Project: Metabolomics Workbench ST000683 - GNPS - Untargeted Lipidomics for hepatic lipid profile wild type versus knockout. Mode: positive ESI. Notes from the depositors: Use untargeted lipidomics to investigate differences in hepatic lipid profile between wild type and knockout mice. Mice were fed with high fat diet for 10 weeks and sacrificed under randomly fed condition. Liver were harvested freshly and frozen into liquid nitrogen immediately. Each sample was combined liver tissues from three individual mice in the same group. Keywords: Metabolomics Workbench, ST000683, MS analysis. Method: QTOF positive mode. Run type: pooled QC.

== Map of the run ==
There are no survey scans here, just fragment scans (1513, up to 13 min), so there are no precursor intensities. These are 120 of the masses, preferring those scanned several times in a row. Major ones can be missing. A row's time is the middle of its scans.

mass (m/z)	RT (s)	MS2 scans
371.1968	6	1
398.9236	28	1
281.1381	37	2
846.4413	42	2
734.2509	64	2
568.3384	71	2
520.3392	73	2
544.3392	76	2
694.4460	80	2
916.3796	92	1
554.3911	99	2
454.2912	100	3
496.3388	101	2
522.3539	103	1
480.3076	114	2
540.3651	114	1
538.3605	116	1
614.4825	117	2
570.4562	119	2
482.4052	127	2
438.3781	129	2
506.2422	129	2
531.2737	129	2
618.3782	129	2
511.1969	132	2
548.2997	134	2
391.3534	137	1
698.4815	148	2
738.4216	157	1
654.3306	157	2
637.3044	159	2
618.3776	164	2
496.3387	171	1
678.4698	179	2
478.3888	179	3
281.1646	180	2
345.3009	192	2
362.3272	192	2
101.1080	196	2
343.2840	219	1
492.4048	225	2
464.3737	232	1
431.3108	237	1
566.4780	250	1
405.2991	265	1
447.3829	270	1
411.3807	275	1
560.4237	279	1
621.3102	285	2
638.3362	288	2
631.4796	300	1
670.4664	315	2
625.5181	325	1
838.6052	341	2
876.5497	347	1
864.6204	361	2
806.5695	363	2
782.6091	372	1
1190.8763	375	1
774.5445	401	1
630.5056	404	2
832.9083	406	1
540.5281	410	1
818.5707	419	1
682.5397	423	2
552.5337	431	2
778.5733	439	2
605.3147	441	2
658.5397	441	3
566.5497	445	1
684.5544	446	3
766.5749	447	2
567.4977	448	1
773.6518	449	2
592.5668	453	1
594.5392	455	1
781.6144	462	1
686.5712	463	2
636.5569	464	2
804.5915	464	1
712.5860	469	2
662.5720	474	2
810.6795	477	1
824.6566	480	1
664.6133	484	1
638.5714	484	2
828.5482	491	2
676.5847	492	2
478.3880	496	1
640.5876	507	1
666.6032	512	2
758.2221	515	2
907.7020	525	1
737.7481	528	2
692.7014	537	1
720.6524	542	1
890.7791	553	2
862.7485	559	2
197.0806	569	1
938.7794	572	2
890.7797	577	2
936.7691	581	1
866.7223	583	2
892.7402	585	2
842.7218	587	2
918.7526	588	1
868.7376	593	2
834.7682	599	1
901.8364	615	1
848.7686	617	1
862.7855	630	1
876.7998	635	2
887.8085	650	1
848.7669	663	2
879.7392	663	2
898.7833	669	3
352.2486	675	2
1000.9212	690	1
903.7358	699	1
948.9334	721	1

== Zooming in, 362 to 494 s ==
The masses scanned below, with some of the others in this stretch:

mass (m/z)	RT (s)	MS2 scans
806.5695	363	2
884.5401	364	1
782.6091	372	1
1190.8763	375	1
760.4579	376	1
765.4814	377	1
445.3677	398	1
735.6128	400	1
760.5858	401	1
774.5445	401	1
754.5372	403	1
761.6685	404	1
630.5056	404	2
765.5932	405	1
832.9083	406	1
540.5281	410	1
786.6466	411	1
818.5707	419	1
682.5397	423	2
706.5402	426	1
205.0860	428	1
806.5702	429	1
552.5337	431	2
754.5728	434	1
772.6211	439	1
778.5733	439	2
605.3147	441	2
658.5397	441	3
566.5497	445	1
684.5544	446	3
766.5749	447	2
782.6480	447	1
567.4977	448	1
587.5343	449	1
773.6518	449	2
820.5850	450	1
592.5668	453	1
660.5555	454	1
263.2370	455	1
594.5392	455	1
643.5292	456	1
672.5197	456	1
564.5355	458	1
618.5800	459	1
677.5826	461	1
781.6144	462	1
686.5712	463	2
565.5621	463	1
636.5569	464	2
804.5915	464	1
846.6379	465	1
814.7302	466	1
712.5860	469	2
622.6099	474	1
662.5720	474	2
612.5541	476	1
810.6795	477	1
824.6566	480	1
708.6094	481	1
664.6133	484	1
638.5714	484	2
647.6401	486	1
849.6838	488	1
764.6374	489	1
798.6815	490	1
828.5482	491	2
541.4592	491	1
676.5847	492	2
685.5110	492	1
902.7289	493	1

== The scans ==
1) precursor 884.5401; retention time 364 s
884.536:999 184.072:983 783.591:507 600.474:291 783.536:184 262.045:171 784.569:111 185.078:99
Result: Tentative composition C50H79NO10P+.

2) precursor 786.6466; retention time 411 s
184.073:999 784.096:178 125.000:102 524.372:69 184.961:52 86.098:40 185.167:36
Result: Tentative composition C44H89N3O6P+. This ion alone may not settle the call.
Peak assignments: 125.000 = C2H6O4P+

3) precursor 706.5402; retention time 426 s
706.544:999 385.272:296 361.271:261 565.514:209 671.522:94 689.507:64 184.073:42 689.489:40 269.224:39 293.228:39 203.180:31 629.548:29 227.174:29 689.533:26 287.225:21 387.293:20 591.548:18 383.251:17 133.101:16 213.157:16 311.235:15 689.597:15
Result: The ion is C45H72NO5+.

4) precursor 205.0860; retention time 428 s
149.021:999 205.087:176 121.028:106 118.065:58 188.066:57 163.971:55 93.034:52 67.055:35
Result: The ion is C12H13O3+. Much of the strong signal is not assigned to this ion.

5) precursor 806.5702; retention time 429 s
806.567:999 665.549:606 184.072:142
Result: Tentative composition C46H81NO8P+.

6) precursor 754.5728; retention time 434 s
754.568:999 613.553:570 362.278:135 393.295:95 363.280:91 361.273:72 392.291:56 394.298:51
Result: Losses from the precursor: C2H8NO4P to 613.553. Formula: undetermined. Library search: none.

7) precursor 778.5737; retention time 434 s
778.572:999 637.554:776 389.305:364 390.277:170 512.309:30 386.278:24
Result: The ion is C45H81NO7P+.

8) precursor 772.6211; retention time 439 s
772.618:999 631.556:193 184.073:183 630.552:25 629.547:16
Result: Probably PC O-36:2, C44H86NO7P, as [M+H]+. A better scan would help confirm this.
Peak assignments: 184.073 = C5H15NO4P+; 772.618 = precursor

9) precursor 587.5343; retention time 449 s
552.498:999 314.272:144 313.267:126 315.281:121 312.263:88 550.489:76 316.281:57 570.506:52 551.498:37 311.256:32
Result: Losses from the precursor: H2O + NH3 to 552.498. Formula candidates: C34H71N2O5+ 0.78. If right, neutral C34H67NO5, [M+NH4]+. Assuming C34H71N2O5+: assigned product ions: 570.506 C34H68NO5+, 552.498 C34H66NO4+, 315.281 C21H35N2+, 313.267 C21H33N2+. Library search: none.

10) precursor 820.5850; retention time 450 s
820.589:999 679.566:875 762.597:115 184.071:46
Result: Tentative composition C47H83NO8P+. Likely class: Glycerophospholipids.
Peak assignments: 679.566 = C45H75O4+ (C2H8NO4P lost); 820.589 = precursor

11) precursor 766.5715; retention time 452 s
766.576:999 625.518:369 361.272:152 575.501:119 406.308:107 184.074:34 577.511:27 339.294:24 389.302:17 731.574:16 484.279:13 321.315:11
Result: Tentative composition C44H81NO7P+. Likely class: Glycerophospholipids.
Peak assignments: 184.074 = C5H15NO4P+; 361.272 = C23H37O3+; 389.302 = C25H41O3+; 575.501 = C37H67O4+ (C7H14NO3P lost); 766.576 = precursor

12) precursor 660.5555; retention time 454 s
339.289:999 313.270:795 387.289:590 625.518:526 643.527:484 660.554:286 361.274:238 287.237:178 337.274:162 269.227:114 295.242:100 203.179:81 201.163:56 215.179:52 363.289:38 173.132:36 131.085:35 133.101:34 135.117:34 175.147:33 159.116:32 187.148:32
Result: [M+NH4]+ of DG 38:5, C41H70O5 (rule-based lipid annotation).
Peak assignments: 201.163 = C15H21+; 203.179 = C15H23+; 215.179 = C16H23+; 269.227 = C20H29+; 287.237 = C20H31O+; 295.242 = C22H31+; 337.274 = C21H37O3+; 339.289 = C21H39O3+; 361.274 = C23H37O3+; 387.289 = C25H39O3+; 625.518 = C41H69O4+ (H2O + NH3 lost); 643.527 = C41H71O5+ (NH3 lost); 660.554 = precursor

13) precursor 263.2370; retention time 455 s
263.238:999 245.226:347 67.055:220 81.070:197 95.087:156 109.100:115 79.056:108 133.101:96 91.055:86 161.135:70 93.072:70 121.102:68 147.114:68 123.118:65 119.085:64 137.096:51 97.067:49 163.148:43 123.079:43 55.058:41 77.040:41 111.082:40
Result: The ion is C18H31O+. Likely class: Fatty Acyls.
Peak assignments: 67.055 = C5H7+ (C13H24O lost); 81.070 = C6H9+ (C12H22O lost); 91.055 = C7H7+ (C11H24O lost); 95.087 = C7H11+ (C11H20O lost); 109.100 = C8H13+ (C10H18O lost); 119.085 = C9H11+ (C9H20O lost); 121.102 = C9H13+ (C9H18O lost); 123.079 = C8H11O+ (C10H20 lost); 123.118 = C9H15+ (C9H16O lost); 133.101 = C10H13+ (C8H18O lost); 137.096 = C9H13O+ (C9H18 lost); 163.148 = C12H19+ (C6H12O lost); 245.226 = C18H29+ (H2O lost); 263.238 = precursor

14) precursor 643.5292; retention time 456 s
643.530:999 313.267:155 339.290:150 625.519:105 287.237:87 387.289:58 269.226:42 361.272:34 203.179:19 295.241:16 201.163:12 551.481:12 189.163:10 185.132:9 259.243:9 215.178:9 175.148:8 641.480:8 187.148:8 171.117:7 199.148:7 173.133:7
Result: Elutes with scan 12, and the two masses fit one molecule, C41H70O5, as [M+NH4]+ there and [M+H]+ here. That would make the ion C41H71O5+.
Peak assignments: 171.117 = C13H15+; 173.133 = C13H17+; 175.148 = C13H19+; 185.132 = C14H17+; 187.148 = C14H19+; 189.163 = C14H21+; 199.148 = C15H19+; 201.163 = C15H21+; 203.179 = C15H23+; 215.178 = C16H23+; 259.243 = C19H31+; 269.226 = C20H29+; 287.237 = C20H31O+; 295.241 = C22H31+; 339.290 = C21H39O3+; 361.272 = C23H37O3+; 387.289 = C25H39O3+; 551.481 = C38H63O2+ (C3H8O3 lost); 625.519 = C41H69O4+ (H2O lost); 643.530 = precursor

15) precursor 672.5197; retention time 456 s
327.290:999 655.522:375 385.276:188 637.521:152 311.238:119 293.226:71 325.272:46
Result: Formula candidates: C41H70NO6+ 0.64. Assuming C41H70NO6+: assigned ions: 385.276 C25H37O3+, 327.290 C20H39O3+, 325.272 C20H37O3+, 311.238 C22H31O+, 293.226 C22H29+. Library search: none.

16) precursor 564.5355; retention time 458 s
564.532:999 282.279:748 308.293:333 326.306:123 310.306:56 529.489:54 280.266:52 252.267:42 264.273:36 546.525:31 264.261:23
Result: Ion C36H70NO3+, likely [M+H]+ of C36H69NO3; structure open. Likely class: Fatty Acyls.
Chance of each structure for C36H69NO3 [M+H]+: N-hexadecanoyl-N-(2-hydroxyethyl)octadec-9-enamide, CCCCCCCCC=CCCCCCCCC(=O)N(CCO)C(=O)CCCCCCCCCCCCCCC 6%; CCCCCCCCC=CCCCCCCCC(=O)NCCOC(=O)CCCCCCCCCCCCCCC (in silico) 5%; CCCCCCCCC=CCCCCCCCC(=O)OCCNC(=O)CCCCCCCCCCCCCCC (in silico) 5%; other 84%
Peak assignments: 252.267 = C17H34N+; 282.279 = C18H36NO+; 308.293 = C20H38NO+; 326.306 = C20H40NO2+; 546.525 = C36H68NO2+ (H2O lost); 564.532 = precursor

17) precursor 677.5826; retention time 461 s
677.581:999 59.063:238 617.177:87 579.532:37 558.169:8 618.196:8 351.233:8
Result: Tentative composition C41H77N2O5+. This ion alone may not settle the call.

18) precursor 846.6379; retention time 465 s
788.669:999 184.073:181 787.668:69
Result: Tentative composition C48H90NNaO7P+. This ion alone may not settle the call. Much of the strong signal is not assigned to this ion.

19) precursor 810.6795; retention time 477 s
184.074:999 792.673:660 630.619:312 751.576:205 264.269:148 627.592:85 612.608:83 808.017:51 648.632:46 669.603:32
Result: Losses from the precursor: H2O to 792.673, C6H12O6 to 630.619. Formula: undetermined. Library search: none.

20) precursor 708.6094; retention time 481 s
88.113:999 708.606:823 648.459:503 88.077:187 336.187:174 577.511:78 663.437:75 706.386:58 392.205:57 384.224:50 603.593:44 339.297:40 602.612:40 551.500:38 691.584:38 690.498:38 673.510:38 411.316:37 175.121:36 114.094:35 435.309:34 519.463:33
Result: Small ions: 88.113 C5H14N+, 88.077 C4H10NO+. Formula: undetermined. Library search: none.

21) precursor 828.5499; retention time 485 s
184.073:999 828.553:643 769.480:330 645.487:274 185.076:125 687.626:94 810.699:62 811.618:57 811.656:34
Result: Tentative composition C48H79NO8P+. Likely class: Glycerophospholipids.
Peak assignments: 184.073 = C5H15NO4P+; 769.480 = C45H70O8P+ (C3H9N lost); 828.553 = precursor

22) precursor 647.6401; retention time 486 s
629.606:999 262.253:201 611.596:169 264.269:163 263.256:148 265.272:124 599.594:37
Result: Formula candidates: C42H83N2O2+ 0.37. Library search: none.

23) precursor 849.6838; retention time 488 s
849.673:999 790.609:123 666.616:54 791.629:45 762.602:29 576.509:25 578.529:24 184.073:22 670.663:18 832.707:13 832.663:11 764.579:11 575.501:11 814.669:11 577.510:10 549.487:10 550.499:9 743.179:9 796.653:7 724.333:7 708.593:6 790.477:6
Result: A weak lead: SM 43:2;O2, C48H95N2O6P, [M+Na]+.
Peak assignments: 790.609 = C45H86NNaO6P+ (C3H9N lost); 791.629 = C46H89NaO6P+ (C2H6N2 lost); 849.673 = precursor

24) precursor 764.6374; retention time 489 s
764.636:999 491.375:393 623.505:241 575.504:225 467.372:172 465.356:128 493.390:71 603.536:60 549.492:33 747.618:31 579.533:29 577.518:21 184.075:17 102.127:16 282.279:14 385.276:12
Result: Formula: undetermined. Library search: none. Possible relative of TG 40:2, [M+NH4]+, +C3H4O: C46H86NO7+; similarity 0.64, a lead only.

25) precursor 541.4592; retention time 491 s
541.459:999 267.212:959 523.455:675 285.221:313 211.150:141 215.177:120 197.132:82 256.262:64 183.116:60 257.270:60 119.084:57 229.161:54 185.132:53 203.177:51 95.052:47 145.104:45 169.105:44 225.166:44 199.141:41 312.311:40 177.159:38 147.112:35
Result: Tentative composition C36H61O3+.
Peak assignments: 119.084 = C9H11+; 183.116 = C14H15+; 185.132 = C14H17+; 197.132 = C15H17+; 229.161 = C16H21O+; 267.212 = C20H27+; 285.221 = C20H29O+; 523.455 = C36H59O2+ (H2O lost); 541.459 = precursor

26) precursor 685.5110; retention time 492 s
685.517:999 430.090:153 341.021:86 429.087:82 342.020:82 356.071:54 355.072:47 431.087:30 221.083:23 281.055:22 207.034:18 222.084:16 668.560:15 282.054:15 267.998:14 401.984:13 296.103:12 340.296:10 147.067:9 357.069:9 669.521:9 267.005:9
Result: Likely siloxane background ion.

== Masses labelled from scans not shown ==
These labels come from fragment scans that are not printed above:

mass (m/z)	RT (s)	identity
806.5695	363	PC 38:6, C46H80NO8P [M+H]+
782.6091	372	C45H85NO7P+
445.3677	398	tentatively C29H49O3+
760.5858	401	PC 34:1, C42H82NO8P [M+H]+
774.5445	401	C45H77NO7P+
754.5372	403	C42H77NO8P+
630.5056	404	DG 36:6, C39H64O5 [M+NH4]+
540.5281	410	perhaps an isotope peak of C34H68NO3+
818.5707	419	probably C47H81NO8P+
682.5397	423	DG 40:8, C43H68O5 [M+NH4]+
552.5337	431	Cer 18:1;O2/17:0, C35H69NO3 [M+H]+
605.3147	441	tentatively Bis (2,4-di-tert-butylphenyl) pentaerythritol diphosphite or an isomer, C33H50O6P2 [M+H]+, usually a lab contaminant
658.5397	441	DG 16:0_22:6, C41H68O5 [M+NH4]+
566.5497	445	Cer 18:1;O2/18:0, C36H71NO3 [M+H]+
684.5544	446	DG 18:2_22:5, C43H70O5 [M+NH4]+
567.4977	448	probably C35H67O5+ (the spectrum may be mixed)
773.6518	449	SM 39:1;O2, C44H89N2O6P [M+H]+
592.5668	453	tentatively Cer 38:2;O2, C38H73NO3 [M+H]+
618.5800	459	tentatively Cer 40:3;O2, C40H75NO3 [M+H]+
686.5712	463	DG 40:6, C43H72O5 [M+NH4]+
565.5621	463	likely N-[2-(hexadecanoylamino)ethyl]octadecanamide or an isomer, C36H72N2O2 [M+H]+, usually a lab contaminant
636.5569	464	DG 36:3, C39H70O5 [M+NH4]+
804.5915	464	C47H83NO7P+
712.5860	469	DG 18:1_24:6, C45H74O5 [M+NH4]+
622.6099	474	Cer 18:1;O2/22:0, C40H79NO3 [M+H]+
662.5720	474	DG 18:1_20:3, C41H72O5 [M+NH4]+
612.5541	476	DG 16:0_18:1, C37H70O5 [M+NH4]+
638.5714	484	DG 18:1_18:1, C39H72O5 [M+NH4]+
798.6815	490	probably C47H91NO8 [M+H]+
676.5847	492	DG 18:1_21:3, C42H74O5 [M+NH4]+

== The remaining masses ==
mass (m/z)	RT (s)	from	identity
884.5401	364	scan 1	tentatively C50H79NO10P+
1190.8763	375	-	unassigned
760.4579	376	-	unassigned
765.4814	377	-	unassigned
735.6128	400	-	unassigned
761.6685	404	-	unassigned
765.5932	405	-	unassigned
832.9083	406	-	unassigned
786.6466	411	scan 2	tentatively C44H89N3O6P+
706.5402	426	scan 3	probably C45H72NO5+
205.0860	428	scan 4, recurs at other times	probably C12H13O3+ (the spectrum may be mixed) (perhaps background, or a peak's tail)
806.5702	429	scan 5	tentatively C46H81NO8P+
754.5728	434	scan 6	unassigned
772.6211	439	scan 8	likely PC O-36:2, C44H86NO7P [M+H]+
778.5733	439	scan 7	probably C45H81NO7P+
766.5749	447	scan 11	tentatively C44H81NO7P+
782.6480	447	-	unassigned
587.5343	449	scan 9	unassigned
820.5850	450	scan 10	tentatively C47H83NO8P+
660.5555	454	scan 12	DG 38:5, C41H70O5 [M+NH4]+
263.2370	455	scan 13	C18H31O+
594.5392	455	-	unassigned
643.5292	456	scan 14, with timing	probably [M+H]+ of the molecule that gives 660.5555 (DG 38:5)
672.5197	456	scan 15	unassigned
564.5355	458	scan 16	probably C36H69NO3 [M+H]+
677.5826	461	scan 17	tentatively C41H77N2O5+
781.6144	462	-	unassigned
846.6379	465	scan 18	tentatively C48H90NNaO7P+ (the spectrum may be mixed)
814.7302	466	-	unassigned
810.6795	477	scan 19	unassigned
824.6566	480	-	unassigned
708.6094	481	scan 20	unassigned
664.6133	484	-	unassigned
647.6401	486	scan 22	unassigned
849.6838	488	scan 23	tentatively SM 43:2;O2, C48H95N2O6P [M+Na]+
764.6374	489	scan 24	unassigned
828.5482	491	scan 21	tentatively C48H79NO8P+
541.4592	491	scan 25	tentatively C36H61O3+
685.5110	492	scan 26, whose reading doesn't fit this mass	unassigned
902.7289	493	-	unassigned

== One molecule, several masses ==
- At 454 s, 2 masses probably come from one molecule, DG 38:5 (C41H70O5): 660.5555 [M+NH4]+ and 643.5292 [M+H]+.